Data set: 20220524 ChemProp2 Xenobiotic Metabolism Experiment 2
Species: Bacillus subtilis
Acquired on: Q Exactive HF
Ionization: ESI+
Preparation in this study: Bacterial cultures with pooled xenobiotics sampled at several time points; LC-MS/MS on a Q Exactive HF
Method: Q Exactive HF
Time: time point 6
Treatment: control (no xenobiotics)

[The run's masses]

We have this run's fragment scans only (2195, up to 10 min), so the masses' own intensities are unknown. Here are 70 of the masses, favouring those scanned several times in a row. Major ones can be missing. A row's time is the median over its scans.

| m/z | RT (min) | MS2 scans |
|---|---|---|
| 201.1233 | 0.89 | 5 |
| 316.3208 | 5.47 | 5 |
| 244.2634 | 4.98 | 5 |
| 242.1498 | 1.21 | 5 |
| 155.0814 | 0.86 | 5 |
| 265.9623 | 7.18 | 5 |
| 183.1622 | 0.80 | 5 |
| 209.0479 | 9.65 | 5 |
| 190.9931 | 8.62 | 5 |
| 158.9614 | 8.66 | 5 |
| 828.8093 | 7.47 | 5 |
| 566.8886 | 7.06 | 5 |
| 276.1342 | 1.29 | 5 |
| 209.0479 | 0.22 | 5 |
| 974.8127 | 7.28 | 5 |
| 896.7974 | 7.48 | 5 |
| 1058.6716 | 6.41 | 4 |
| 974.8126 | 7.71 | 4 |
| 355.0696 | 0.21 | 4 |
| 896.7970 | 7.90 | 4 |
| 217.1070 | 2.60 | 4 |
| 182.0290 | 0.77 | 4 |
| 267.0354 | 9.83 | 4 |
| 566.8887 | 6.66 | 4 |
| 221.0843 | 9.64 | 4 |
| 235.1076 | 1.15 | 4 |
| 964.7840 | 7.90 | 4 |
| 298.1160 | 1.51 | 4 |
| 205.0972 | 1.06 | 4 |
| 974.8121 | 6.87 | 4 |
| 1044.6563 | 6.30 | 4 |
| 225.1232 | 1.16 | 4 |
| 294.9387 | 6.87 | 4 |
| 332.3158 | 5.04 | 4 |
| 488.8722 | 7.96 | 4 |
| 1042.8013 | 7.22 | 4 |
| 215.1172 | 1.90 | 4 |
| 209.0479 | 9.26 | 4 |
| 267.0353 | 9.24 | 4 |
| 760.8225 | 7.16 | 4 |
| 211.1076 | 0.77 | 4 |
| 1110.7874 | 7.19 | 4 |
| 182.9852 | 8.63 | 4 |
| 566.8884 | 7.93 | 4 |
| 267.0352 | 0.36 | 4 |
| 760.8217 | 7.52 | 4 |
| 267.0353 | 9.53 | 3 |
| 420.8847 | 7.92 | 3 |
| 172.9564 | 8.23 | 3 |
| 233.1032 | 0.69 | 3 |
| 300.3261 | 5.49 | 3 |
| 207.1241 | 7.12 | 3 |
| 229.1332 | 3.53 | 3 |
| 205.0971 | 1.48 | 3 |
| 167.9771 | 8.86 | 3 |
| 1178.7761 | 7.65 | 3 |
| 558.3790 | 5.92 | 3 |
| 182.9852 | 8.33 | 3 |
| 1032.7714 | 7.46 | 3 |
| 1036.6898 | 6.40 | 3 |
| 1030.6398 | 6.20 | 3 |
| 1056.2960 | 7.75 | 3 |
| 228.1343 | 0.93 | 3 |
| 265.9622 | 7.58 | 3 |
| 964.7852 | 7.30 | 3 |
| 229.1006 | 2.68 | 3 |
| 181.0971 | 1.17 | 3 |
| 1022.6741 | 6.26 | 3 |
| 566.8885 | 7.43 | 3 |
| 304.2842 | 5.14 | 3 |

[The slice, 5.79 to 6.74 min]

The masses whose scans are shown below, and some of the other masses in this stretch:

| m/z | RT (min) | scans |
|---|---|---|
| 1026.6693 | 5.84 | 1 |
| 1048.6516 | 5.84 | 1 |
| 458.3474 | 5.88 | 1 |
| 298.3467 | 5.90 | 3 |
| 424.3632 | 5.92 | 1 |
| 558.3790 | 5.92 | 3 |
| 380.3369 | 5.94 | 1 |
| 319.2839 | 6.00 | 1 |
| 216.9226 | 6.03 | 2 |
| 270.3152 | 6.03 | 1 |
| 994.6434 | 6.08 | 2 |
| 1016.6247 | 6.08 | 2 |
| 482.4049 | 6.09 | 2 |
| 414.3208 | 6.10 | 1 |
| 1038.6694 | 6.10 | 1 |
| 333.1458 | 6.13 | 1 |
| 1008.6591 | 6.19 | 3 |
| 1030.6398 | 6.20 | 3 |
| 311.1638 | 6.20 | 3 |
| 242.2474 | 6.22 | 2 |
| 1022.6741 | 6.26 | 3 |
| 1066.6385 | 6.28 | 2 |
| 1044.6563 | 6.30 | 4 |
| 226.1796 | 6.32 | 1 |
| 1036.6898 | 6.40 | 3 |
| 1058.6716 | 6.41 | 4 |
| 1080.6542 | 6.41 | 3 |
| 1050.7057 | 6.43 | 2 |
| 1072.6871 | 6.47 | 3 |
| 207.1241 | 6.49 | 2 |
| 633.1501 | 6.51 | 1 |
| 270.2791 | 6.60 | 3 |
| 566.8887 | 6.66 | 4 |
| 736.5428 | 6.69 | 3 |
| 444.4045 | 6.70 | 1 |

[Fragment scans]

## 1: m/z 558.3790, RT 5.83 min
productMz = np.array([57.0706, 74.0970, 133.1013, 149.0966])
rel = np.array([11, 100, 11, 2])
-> Ranked ion formulas (unconfirmed): C33H52NO6+ 0.86. Under C33H52NO6+: fragment formulas: 133.1013 C10H13+, 74.0970 C4H12N+, 57.0706 C4H9+.

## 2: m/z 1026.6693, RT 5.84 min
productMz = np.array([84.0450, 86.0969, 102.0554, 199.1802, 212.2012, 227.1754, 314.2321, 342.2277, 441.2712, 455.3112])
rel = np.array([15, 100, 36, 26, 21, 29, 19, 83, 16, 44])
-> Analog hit: Surfactin A | CC(C)CCCCCCCC1CC(=O)NC(CCC(=O)O)C(=O)NC(CC(C)C)C(=O)NC(CC(C)C)C(=O)NC(C(C)C)C(=O)NC(CC(=O)O)C(=O)NC(CC(C)C)C(=O)NC(CC(C)C)C(=O)O1 | [M+H]+ | delta +18.0106 | +H2O. (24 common, 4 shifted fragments) That gives C51H92N7O14+. Likely change: water added: a hydrated form, or a less dehydrated ion of the same compound. The formula is firmer than the structure.
Fragment ions:
84.0450 C4H6NO+
86.0969 C5H12N+
102.0554 C4H8NO2+
199.1802 C11H23N2O+
212.2012 C13H26NO+
227.1754 C12H23N2O2+
314.2321 C17H32NO4+
342.2277 C18H32NO5+
455.3112 C24H43N2O6+

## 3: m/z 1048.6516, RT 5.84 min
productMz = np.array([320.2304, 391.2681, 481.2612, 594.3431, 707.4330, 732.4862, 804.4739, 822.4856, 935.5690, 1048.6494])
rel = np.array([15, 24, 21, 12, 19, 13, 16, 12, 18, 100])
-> Tentatively CC(C)CCCCCCCC(O)CC(=O)NC(CCC(=O)O)C(=O)NC(CC(C)C)C(=O)NC(CC(C)C)C(=O)NC(C(=O)NC(CC(=O)O)C(=O)NC(CC(C)C)C(=O)NC(CC(C)C)C(=O)O)C(C)C or a related isomer (C51H91N7O14, [M+Na]+).

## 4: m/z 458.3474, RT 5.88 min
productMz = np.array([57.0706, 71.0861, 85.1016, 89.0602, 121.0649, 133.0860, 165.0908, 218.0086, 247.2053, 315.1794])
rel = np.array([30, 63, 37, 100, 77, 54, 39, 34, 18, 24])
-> Composition C25H48NO6+; not identified further. Class: Benzene and substituted derivatives.
Fragment ions:
57.0706 C4H9+
71.0861 C5H11+
85.1016 C6H13+
121.0649 C8H9O+
165.0908 C10H13O2+
247.2053 C17H27O+
315.1794 C16H27O6+

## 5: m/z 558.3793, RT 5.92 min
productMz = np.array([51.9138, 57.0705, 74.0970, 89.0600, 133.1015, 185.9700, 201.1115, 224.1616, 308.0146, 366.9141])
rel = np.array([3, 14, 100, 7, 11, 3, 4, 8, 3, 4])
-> By mass alone: 133.1015 C10H13+, 89.0600 C4H9O2+, 74.0970 C4H12N+.

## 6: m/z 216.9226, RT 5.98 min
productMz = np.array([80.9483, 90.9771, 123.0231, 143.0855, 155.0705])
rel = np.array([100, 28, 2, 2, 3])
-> Likely inorganic or metal-containing ion.

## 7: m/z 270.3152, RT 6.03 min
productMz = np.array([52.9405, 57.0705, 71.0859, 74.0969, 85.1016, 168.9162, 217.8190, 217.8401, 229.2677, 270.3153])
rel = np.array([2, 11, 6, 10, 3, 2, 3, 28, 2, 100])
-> Composition C18H40N+; not identified further.

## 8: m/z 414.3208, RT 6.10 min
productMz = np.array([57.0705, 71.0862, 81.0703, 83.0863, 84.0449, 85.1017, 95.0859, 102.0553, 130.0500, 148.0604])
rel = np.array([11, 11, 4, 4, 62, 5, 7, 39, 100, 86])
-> [M+H]+ of Glu-C18:0 (C23H43NO5); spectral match. C(CCCCCCCC)CCCCCCCCC(=O)NC(CCC(=O)O)C(=O)O Chain, branch and double-bond positions are not determined.
Fragment ions:
81.0703 C6H9+
83.0863 C6H11+
84.0449 C4H6NO+
85.1017 C6H13+
95.0859 C7H11+
102.0553 C4H8NO2+
130.0500 C5H8NO3+
148.0604 C5H10NO4+

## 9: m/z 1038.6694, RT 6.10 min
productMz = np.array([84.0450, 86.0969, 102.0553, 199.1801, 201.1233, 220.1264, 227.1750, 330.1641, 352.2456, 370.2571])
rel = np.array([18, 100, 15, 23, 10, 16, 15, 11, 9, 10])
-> Likely formula C52H91N7O14 ([M+H]+, ion C52H92N7O14+). Class: Peptidomimetics.
Fragment ions:
84.0450 C4H6NO+
86.0969 C5H12N+
102.0553 C4H8NO2+
199.1801 C11H23N2O+
201.1233 C9H17N2O3+
227.1750 C12H23N2O2+
370.2571 C16H32N7O3+

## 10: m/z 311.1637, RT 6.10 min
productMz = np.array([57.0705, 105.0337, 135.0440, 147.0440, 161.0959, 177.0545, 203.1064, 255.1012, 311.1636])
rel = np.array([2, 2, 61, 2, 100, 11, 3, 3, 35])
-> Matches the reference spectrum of Avobenzone. Formula C20H22O3, ion [M+H]+, structure COc1ccc(C(=O)CC(=O)c2ccc(C(C)(C)C)cc2)cc1. (Phenylpropanoids and polyketides / Linear 1,3-diarylpropanoids).
Fragment ions:
105.0337 C7H5O+ benzoyl
135.0440 C8H7O2+ methylenedioxybenzyl or methoxybenzoyl
147.0440 C9H7O2+
161.0959 C11H13O+ (*C(=O)c1ccc(C(C)(C)C)cc1)
177.0545 C10H9O3+ (*C(=O)CC(=O)c1ccc(OC)cc1)
203.1064 C13H15O2+ (*C(=O)CC(=O)c1ccc(C(C)(C)C)cc1)
255.1012 C16H15O3+ (*c1ccc(C(=O)CC(=O)c2ccc(OC)cc2)cc1)
311.1636 C20H23O3+ precursor

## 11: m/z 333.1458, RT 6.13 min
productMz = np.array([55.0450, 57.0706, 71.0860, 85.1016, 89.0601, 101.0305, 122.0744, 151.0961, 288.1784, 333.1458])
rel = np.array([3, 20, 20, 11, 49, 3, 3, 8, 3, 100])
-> Comes out with scan 10, and together they fit one molecule, C20H22O3, as [M+H]+ there and [M+Na]+ here. Avobenzone, COc1ccc(C(=O)CC(=O)c2ccc(C(C)(C)C)cc2)cc1; C20H22O3, [M+Na]+. No standard was run. Class: Linear 1,3-diarylpropanoids. This ion alone may not settle the call.
Fragment ions:
57.0706 C4H9+ (*C(C)(C)C)
71.0860 C5H11+
85.1016 C6H13+
333.1458 C20H22NaO3+ precursor

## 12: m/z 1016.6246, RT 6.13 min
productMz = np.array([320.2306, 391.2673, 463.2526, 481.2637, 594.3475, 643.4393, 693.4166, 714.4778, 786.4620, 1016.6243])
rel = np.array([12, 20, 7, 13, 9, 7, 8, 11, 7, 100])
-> Likely formula C50H87N7O13 ([M+Na]+, ion C50H87N7NaO13+). Class: Peptidomimetics.
Candidates for C50H87N7O13 [M+Na]+, with the chance of each:
CC(C)CCCCCCCC1CC(=O)NC(CCC(=O)O)C(=O)NC(CC(C)C)C(=O)NC(CC(C)C)C(=O)NC(C(C)C)C(=O)NC(CC(=O)O)C(=O)NC(CC(C)C)C(=O)NC(C(C)C)C(=O)O1 43%
CCC(C)CCCCCCC1CC(=O)NC(CCC(=O)O)C(=O)NC(CC(C)C)C(=O)NC(CC(C)C)C(=O)NC(C(C)C)C(=O)NC(CC(=O)O)C(=O)NC(CC(C)C)C(=O)NC(C(C)C)C(=O)O1 6%
other 51%

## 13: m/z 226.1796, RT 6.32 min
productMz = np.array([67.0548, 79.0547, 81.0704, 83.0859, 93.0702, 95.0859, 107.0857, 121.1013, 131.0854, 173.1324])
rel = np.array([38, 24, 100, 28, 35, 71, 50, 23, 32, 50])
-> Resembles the [M+H-H2O]+ spectrum of Brassylic acid (O=C(O)CCCCCCCCCCCC(=O)O, m/z 227.1642); the precursor differs by +HN -O. 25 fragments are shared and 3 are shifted. That gives C13H24NO2+. Likely change: O replaced by NH (such as acid to amide). The scaffold is a hypothesis.
Fragment ions:
79.0547 C6H7+
81.0704 C6H9+
83.0859 C6H11+
93.0702 C7H9+
95.0859 C7H11+
107.0857 C8H11+
121.1013 C9H13+
131.0854 C10H11+
173.1324 C13H17+ loss of 2 H2O + NH3

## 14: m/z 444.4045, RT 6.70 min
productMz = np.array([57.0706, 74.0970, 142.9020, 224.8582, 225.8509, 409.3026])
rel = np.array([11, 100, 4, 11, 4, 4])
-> Composition C26H54NO4+; not identified further.
Fragment ions:
57.0706 C4H9+
74.0970 C4H12N+

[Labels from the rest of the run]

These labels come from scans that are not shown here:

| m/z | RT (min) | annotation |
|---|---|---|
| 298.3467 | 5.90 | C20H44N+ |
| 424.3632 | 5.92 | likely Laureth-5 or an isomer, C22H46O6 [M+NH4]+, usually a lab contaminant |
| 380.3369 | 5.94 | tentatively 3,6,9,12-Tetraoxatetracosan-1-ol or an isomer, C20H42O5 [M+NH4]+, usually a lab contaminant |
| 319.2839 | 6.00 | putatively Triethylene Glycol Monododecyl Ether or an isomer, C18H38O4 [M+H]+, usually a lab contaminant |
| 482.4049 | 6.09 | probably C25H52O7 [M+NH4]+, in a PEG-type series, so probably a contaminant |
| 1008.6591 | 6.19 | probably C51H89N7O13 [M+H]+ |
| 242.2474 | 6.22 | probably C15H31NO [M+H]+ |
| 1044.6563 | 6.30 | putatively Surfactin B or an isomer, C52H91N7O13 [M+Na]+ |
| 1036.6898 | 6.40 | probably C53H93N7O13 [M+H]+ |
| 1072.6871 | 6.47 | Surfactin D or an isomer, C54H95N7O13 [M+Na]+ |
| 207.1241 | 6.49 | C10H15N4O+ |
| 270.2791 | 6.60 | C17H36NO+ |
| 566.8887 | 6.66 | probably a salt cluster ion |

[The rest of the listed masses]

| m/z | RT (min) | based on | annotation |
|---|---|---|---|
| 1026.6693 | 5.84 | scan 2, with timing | probably [M+H]+ of the molecule that gives 1048.6516 (C51H91N7O14) |
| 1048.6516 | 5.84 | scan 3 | tentatively CC(C)CCCCCCCC(O)CC(=O)NC(CCC(=O)O)C(=O)NC(CC(C)C)C(=O)NC(CC(C)C)C(=O)NC(C(=O)NC(CC(=O)O)C(=O)NC(CC(C)C)C(=O)NC(CC(C)C)C(=O)O)C(C)C or an isomer, C51H91N7O14 [M+Na]+ |
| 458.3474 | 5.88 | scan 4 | C25H48NO6+, in a PEG-type series, so probably a contaminant |
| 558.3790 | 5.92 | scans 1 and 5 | unknown |
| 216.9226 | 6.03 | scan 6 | probably an inorganic or metal-containing ion |
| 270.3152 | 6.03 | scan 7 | probably C18H40N+ |
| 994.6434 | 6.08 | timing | probably [M+H]+ of the molecule that gives 1016.6247 (C50H87N7O13) |
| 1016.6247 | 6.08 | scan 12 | probably C50H87N7O13 [M+Na]+ |
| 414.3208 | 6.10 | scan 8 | putatively Glu-C18:0 or an isomer, C23H43NO5 [M+H]+, though it lies in a PEG-type series |
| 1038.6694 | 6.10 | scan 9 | probably C52H91N7O14 [M+H]+ |
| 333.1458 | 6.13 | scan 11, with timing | probably [M+Na]+ of the molecule that gives 311.1638 (putatively Avobenzone) |
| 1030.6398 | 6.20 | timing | probably [M+Na]+ of the molecule that gives 1008.6591 (C51H89N7O13) |
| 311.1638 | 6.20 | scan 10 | putatively Avobenzone, C20H22O3 [M+H]+ |
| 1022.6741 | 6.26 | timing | probably [M+H]+ of the molecule that gives 1044.6563 (putatively Surfactin B or an isomer) |
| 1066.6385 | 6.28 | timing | probably [M+2Na-H]+ of the molecule that gives 1044.6563 (putatively Surfactin B or an isomer) |
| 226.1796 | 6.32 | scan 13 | C13H24NO2+ |
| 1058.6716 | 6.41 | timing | probably [M+Na]+ of the molecule that gives 1036.6898 (C53H93N7O13) |
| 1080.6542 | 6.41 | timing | probably [M+2Na-H]+ of the molecule that gives 1036.6898 (C53H93N7O13) |
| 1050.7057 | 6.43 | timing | probably [M+H]+ of the molecule that gives 1072.6871 (Surfactin D or an isomer) |
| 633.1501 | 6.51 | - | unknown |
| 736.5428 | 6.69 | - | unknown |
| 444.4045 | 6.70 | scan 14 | C26H54NO4+ |

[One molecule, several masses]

- At 5.84 min, 2 masses probably come from one molecule, tentatively CC(C)CCCCCCCC(O)CC(=O)NC(CCC(=O)O)C(=O)NC(CC(C)C)C(=O)NC(CC(C)C)C(=O)NC(C(=O)NC(CC(=O)O)C(=O)NC(CC(C)C)C(=O)NC(CC(C)C)C(=O)O)C(C)C or an isomer (C51H91N7O14): 1048.6516 [M+Na]+ and 1026.6693 [M+H]+.
- At 6.08 min, 2 masses probably come from one molecule, C50H87N7O13: 1016.6247 [M+Na]+ and 994.6434 [M+H]+.
- At 6.19 min, 2 masses probably come from one molecule, C51H89N7O13: 1008.6591 [M+H]+ and 1030.6398 [M+Na]+.
- At 6.20 min, 2 masses probably come from one molecule, putatively Avobenzone (C20H22O3): 311.1638 [M+H]+ and 333.1458 [M+Na]+.
- At 6.30 min, 3 masses probably come from one molecule, putatively Surfactin B or an isomer (C52H91N7O13): 1044.6563 [M+Na]+, 1022.6741 [M+H]+ and 1066.6385 [M+2Na-H]+.
- At 6.40 min, 3 masses probably come from one molecule, C53H93N7O13: 1036.6898 [M+H]+, 1058.6716 [M+Na]+ and 1080.6542 [M+2Na-H]+.
- At 6.47 min, 2 masses probably come from one molecule, Surfactin D or an isomer (C54H95N7O13): 1072.6871 [M+Na]+ and 1050.7057 [M+H]+.